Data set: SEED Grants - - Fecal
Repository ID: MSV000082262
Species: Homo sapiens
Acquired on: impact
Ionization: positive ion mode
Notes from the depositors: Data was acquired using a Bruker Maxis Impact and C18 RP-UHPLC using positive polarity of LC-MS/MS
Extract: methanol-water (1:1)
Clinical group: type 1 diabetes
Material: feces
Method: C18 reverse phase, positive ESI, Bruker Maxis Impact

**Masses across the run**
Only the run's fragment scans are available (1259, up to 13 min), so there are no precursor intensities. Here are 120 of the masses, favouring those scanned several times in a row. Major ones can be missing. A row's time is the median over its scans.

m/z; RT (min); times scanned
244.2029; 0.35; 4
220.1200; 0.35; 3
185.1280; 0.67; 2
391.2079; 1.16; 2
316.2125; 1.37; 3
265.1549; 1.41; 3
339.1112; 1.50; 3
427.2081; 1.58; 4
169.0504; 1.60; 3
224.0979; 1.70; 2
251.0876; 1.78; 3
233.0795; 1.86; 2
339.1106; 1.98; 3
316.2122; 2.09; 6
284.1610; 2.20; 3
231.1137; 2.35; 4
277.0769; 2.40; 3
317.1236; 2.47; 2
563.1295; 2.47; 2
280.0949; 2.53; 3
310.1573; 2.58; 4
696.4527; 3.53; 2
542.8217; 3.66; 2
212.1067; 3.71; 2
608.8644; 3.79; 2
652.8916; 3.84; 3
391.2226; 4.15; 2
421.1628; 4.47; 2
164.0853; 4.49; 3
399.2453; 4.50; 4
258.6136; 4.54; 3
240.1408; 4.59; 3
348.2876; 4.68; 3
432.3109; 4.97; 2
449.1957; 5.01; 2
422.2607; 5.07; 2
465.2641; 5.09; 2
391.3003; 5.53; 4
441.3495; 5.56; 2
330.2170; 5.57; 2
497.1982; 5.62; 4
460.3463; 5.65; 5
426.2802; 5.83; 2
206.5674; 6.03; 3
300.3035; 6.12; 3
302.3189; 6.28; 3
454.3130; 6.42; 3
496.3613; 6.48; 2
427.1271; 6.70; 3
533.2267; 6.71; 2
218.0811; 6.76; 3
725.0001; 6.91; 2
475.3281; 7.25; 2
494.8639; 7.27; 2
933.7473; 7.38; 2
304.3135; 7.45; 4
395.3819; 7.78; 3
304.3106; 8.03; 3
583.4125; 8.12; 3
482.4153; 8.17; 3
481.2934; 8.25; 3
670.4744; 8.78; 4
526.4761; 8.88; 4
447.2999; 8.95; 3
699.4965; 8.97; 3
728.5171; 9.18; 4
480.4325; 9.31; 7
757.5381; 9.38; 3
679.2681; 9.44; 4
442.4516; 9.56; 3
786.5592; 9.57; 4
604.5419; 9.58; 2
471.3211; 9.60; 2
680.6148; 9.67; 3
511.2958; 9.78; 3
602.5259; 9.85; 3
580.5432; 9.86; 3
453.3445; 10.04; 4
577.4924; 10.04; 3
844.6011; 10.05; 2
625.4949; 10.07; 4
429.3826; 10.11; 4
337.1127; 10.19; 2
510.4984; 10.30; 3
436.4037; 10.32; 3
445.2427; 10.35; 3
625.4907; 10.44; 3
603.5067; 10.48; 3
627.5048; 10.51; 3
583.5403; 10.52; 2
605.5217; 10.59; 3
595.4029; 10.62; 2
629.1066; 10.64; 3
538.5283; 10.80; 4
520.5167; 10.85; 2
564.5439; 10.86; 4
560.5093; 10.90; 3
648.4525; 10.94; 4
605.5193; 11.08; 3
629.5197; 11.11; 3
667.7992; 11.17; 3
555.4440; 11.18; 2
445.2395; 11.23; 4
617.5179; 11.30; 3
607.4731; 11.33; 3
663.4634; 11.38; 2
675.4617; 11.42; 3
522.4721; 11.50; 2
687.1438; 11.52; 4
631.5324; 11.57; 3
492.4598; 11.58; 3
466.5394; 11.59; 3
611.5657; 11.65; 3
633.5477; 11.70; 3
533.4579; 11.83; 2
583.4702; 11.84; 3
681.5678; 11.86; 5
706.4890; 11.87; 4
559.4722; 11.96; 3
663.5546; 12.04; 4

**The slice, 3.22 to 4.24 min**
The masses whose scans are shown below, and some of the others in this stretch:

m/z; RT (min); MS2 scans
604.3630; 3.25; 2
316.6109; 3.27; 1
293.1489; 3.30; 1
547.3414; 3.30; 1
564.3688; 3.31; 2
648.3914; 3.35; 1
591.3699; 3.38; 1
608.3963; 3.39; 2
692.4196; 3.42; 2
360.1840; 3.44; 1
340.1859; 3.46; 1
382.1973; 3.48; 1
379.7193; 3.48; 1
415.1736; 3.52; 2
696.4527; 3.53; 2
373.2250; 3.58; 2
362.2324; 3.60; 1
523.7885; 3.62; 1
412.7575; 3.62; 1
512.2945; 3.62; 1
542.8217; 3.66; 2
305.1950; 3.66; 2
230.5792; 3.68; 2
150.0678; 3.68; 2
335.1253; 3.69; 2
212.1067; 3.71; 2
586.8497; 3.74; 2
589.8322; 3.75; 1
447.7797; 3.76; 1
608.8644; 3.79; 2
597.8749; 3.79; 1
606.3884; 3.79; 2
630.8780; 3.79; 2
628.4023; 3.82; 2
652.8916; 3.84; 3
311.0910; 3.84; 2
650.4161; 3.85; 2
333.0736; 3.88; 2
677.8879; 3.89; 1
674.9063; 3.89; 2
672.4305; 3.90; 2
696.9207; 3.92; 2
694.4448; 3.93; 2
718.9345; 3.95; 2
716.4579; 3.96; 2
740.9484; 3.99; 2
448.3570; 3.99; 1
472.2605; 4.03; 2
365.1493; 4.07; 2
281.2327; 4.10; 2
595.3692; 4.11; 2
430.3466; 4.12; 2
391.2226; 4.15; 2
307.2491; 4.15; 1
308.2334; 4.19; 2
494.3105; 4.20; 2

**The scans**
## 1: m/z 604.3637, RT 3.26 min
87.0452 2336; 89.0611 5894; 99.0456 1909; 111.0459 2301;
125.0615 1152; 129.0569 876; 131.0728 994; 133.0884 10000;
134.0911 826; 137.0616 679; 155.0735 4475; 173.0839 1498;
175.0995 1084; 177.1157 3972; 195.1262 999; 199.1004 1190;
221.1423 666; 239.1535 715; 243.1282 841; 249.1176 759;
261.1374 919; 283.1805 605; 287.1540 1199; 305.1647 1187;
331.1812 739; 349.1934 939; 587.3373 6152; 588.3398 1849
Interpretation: Losses from the precursor: NH3 to 587.3373. By mass alone: 125.0615 C7H9O2+, 111.0459 C6H7O2+, 89.0611 C4H9O2+, 87.0452 C4H7O2+. Often a marker: 89.0611 (polyethylene glycol unit); isomers are possible. No confident formula. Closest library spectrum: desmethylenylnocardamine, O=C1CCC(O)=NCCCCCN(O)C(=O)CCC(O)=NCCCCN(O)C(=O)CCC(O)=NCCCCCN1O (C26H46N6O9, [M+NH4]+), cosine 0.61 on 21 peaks; too weak to name it.

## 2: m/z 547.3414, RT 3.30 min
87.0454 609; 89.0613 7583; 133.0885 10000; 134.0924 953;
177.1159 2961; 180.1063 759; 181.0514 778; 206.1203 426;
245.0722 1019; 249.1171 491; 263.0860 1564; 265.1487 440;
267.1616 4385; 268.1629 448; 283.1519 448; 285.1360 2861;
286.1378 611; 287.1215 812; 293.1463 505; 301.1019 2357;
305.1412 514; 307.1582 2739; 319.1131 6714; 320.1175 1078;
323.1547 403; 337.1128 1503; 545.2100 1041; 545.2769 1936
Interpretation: By mass alone: 89.0613 C4H9O2+, 87.0454 C4H7O2+. Often a marker: 89.0613 (polyethylene glycol unit); isomers are possible. No confident formula. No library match.

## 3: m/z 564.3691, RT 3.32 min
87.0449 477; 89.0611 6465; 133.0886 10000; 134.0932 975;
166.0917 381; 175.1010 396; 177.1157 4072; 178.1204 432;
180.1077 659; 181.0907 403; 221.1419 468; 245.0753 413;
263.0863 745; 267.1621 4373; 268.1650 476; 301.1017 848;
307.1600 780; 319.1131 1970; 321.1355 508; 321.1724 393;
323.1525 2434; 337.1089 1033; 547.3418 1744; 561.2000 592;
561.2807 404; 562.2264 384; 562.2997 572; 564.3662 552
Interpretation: Losses from the precursor: NH3 to 547.3418. By mass alone: 89.0611 C4H9O2+. Often a marker: 89.0611 (polyethylene glycol unit); isomers are possible. No confident formula. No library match.

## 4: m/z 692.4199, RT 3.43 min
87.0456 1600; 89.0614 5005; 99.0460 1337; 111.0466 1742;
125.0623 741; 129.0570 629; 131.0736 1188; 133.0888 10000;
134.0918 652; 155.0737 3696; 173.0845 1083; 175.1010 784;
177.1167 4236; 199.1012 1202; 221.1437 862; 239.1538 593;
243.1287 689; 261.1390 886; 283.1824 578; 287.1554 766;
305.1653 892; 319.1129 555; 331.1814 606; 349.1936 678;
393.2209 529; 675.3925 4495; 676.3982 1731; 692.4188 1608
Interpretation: Losses from the precursor: NH3 to 675.3925. By mass alone: 99.0460 C5H7O2+, 89.0614 C4H9O2+, 87.0456 C4H7O2+. Often a marker: 89.0614 (polyethylene glycol unit); isomers are possible. No confident formula. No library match.

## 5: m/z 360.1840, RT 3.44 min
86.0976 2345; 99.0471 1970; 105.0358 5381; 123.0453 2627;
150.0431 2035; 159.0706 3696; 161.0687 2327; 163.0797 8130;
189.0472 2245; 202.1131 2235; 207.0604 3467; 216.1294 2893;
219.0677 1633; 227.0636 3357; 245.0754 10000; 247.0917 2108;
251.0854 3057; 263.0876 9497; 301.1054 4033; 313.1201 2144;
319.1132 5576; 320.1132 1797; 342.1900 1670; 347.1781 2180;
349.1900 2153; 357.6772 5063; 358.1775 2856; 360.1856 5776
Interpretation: Tentative composition C13H30NO10+. This spectrum alone may not be enough to confirm it.

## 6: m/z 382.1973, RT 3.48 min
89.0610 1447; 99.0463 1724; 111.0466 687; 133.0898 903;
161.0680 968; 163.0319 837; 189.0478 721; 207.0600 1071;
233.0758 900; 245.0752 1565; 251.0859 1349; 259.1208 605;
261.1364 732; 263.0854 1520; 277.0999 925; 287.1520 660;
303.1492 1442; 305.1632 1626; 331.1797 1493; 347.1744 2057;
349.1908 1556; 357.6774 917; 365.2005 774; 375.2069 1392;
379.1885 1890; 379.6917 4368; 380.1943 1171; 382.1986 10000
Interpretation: By mass alone: 89.0610 C4H9O2+. Often a marker: 89.0610 (polyethylene glycol unit); isomers are possible. No confident formula. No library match.

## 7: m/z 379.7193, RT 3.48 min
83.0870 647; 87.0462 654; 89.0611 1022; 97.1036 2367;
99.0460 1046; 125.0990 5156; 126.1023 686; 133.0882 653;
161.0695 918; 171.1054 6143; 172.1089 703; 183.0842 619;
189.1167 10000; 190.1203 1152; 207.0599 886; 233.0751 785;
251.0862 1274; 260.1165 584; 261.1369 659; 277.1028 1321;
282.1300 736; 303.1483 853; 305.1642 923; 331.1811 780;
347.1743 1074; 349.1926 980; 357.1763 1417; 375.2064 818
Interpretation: By mass alone: 99.0460 C5H7O2+, 89.0611 C4H9O2+, 83.0870 C6H11+. No confident formula. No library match.

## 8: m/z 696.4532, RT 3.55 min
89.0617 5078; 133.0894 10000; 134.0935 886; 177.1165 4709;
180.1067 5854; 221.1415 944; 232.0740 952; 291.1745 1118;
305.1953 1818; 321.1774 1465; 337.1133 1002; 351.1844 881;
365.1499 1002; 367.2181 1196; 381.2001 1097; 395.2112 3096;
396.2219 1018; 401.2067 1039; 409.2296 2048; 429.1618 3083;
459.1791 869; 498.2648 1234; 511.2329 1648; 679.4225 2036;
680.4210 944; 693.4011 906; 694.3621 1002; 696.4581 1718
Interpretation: Losses from the precursor: NH3 to 679.4225. By mass alone: 89.0617 C4H9O2+. Often a marker: 89.0617 (polyethylene glycol unit); isomers are possible. No confident formula. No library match.

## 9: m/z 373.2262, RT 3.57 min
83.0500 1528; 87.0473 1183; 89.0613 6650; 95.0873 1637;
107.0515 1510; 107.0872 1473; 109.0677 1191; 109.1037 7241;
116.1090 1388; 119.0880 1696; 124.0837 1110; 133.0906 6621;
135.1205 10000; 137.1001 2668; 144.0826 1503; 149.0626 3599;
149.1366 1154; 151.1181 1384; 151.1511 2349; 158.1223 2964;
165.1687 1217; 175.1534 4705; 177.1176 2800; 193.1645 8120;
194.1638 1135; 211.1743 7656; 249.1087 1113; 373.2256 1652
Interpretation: Losses from the precursor: C6H10O5 to 211.1743, C6H12O6 to 193.1645. By mass alone: 116.1090 C6H14NO+, 107.0872 C8H11+, 95.0873 C7H11+, 89.0613 C4H9O2+. Often a marker: 89.0613 (polyethylene glycol unit); isomers are possible. No confident formula. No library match.

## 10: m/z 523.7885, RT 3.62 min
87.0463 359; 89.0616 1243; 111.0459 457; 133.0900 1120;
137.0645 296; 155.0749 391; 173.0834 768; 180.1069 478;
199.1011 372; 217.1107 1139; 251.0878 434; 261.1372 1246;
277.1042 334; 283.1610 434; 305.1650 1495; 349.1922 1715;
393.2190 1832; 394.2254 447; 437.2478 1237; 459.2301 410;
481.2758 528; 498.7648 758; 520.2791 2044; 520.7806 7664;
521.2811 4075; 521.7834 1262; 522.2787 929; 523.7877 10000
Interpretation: By mass alone: 111.0459 C6H7O2+, 89.0616 C4H9O2+. Often a marker: 89.0616 (polyethylene glycol unit); isomers are possible. No confident formula. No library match.

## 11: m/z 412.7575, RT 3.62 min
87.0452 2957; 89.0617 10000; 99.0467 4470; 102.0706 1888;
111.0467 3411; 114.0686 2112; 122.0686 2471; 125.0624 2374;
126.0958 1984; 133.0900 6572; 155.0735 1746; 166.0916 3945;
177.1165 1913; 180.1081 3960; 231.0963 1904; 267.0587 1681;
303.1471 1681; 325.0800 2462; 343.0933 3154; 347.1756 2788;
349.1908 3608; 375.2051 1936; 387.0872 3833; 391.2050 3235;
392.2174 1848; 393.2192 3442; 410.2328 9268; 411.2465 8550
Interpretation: By mass alone: 89.0617 C4H9O2+, 87.0452 C4H7O2+. Often a marker: 89.0617 (polyethylene glycol unit); isomers are possible. No confident formula. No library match.

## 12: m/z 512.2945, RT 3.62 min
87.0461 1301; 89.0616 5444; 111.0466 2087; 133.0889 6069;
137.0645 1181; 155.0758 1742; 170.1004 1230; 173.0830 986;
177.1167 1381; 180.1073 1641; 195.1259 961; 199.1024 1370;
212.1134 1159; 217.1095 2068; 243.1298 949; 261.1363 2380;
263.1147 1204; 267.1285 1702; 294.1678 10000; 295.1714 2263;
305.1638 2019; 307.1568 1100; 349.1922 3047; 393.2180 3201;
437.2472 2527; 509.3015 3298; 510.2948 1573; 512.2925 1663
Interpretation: By mass alone: 89.0616 C4H9O2+, 87.0461 C4H7O2+. Often a marker: 89.0616 (polyethylene glycol unit); isomers are possible. No confident formula. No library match.

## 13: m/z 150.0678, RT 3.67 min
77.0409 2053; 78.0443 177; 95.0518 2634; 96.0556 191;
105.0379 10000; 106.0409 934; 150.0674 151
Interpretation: Tentative composition C7H8N3O+. This scan alone may not settle the call. Some main peaks are unassigned, so the spectrum may be mixed.

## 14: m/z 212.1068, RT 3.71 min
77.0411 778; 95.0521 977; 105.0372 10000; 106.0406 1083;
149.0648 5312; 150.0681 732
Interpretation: Tentative formulas, best first: C6H18N3O3S+ 0.55. Top candidate: [M+H]+ of C6H17N3O3S. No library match.

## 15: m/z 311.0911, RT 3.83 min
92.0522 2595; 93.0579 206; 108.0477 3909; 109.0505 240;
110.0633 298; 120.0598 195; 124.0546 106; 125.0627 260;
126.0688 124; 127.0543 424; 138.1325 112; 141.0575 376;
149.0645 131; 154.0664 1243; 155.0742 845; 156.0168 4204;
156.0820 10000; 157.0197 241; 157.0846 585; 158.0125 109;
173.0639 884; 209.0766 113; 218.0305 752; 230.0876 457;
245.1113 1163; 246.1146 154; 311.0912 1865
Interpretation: No confident formula. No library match. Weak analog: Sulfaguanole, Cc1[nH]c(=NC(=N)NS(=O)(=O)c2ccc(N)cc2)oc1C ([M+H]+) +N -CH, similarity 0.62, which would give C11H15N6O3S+.

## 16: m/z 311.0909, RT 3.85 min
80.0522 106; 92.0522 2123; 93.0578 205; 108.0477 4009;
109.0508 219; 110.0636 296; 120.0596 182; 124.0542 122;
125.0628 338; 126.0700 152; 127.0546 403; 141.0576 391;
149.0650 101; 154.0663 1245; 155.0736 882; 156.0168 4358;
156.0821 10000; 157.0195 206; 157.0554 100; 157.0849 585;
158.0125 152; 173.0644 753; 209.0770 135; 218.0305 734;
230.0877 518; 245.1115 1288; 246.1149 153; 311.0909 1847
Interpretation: No confident formula. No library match. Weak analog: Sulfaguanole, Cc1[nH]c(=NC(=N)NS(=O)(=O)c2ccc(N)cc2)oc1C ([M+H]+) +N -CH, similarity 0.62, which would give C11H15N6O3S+.

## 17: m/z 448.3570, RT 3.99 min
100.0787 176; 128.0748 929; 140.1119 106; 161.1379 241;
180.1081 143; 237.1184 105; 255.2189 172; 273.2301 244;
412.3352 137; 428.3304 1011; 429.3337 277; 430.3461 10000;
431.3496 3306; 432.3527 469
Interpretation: Losses from the precursor: H2O to 430.3461. Tentative formulas, best first: C24H51NO4P+ 0.16. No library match.

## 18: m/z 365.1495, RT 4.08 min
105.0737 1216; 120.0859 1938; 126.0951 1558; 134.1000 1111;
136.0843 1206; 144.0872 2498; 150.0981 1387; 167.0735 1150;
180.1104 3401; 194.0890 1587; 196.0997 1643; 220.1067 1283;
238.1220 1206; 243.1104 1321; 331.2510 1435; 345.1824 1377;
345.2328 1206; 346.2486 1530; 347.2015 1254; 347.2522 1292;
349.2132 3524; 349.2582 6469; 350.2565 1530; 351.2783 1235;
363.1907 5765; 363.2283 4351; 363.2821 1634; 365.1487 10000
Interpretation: Tentative composition C21H21N2O4+.

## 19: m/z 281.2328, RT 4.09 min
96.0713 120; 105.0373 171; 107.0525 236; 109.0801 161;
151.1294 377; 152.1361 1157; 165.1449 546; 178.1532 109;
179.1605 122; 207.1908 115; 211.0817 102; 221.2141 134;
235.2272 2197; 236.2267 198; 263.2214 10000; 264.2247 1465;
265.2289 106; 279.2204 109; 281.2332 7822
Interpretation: Losses from the precursor: H2O to 263.2214, CH2O2 to 235.2272. Tentative formulas, best first: C15H29N4O+ 0.15. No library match.

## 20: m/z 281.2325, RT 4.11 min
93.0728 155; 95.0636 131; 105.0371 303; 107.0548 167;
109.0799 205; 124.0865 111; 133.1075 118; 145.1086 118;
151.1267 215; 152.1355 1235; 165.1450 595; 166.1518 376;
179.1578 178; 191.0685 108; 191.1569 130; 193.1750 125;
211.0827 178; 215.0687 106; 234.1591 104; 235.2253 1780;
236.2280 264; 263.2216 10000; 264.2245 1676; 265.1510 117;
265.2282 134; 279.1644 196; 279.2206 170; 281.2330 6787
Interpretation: Losses from the precursor: H2O to 263.2216, CH2O2 to 235.2253. Tentative formulas, best first: C15H29N4O+ 0.13. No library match.

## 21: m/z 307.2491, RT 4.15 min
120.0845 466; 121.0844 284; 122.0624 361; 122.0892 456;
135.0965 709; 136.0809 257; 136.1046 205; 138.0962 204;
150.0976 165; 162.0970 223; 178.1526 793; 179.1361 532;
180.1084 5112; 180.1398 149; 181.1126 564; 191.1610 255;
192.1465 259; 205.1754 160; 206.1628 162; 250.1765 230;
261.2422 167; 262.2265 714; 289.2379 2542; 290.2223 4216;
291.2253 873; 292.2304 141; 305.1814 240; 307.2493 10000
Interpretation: Losses from the precursor: NH3 to 290.2223, H2O to 289.2379, CH3NO to 262.2265. By mass alone: 121.0844 C5H13O3+. No confident formula. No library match.

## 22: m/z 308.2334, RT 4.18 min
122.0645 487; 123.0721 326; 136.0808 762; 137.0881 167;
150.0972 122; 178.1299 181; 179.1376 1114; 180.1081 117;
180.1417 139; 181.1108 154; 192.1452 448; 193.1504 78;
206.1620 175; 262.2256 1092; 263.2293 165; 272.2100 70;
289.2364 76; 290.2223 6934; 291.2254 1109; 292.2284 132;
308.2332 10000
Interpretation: Losses from the precursor: H2O to 290.2223, CH2O2 to 262.2256. Tentative formulas, best first: C17H30N3O2+ 0.59. Top candidate: [M+H]+ of C17H29N3O2. Under C17H30N3O2+: fragment formulas: 290.2223 C17H28N3O+, 262.2256 C16H28N3+. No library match.

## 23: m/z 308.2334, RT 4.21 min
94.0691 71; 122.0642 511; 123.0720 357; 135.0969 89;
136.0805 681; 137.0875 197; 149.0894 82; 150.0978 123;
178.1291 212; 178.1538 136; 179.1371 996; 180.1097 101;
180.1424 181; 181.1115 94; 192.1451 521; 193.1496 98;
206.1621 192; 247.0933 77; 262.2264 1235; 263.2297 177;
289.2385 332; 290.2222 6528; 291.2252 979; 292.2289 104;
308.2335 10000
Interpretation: Losses from the precursor: H2O to 290.2222, CH2O2 to 262.2264. Tentative formulas, best first: C17H30N3O2+ 0.55. Top candidate: [M+H]+ of C17H29N3O2. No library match.

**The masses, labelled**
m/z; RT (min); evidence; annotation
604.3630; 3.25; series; probably an ethoxylated polymer, one of a series with steps of C2H4O
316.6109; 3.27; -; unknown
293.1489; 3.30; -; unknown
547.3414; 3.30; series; probably an ethoxylated polymer, one of a series with steps of C2H4O
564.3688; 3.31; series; probably an ethoxylated polymer, one of a series with steps of C2H4O
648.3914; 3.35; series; probably an ethoxylated polymer, one of a series with steps of C2H4O
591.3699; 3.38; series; probably an ethoxylated polymer, one of a series with steps of C2H4O
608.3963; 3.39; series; probably an ethoxylated polymer, one of a series with steps of C2H4O
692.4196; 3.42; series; probably an ethoxylated polymer, one of a series with steps of C2H4O
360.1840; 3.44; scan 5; tentatively C13H30NO10+
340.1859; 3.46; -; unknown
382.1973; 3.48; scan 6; unknown
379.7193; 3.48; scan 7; unknown
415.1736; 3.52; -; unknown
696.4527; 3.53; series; probably an ethoxylated polymer, one of a series with steps of C2H4O
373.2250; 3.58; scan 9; unknown
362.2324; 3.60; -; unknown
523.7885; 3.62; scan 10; unknown
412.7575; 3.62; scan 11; unknown
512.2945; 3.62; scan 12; unknown
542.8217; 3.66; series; probably an ethoxylated polymer, one of a series with steps of C2H4O
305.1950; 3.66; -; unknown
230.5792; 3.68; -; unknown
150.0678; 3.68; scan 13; tentatively C7H8N3O+ (the spectrum may be mixed)
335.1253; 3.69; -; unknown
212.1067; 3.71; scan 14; unknown
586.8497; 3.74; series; probably an ethoxylated polymer, one of a series with steps of C2H4O
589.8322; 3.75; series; probably an ethoxylated polymer, one of a series with steps of C2H4O
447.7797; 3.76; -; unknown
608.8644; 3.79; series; probably an ethoxylated polymer, one of a series with steps of C2H4O
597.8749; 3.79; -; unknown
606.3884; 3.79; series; probably an ethoxylated polymer, one of a series with steps of C2H4O
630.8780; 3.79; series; probably an ethoxylated polymer, one of a series with steps of C2H4O
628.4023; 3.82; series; probably an ethoxylated polymer, one of a series with steps of C2H4O
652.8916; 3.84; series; probably an ethoxylated polymer, one of a series with steps of C2H4O
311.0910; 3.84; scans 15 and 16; unknown
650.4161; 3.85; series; probably an ethoxylated polymer, one of a series with steps of C2H4O
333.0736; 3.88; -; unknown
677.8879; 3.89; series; probably an ethoxylated polymer, one of a series with steps of C2H4O
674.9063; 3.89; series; probably an ethoxylated polymer, one of a series with steps of C2H4O
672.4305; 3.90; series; probably an ethoxylated polymer, one of a series with steps of C2H4O
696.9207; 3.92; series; probably an ethoxylated polymer, one of a series with steps of C2H4O
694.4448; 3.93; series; probably an ethoxylated polymer, one of a series with steps of C2H4O
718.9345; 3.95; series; probably an ethoxylated polymer, one of a series with steps of C2H4O
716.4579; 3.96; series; probably an ethoxylated polymer, one of a series with steps of C2H4O
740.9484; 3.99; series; probably an ethoxylated polymer, one of a series with steps of C2H4O
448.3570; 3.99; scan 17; unknown
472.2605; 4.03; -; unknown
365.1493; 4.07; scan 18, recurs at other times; tentatively C21H21N2O4+ (perhaps background, or a peak's tail)
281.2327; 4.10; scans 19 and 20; unknown
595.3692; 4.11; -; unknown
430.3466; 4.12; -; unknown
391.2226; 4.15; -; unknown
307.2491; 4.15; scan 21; unknown
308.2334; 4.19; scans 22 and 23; unknown
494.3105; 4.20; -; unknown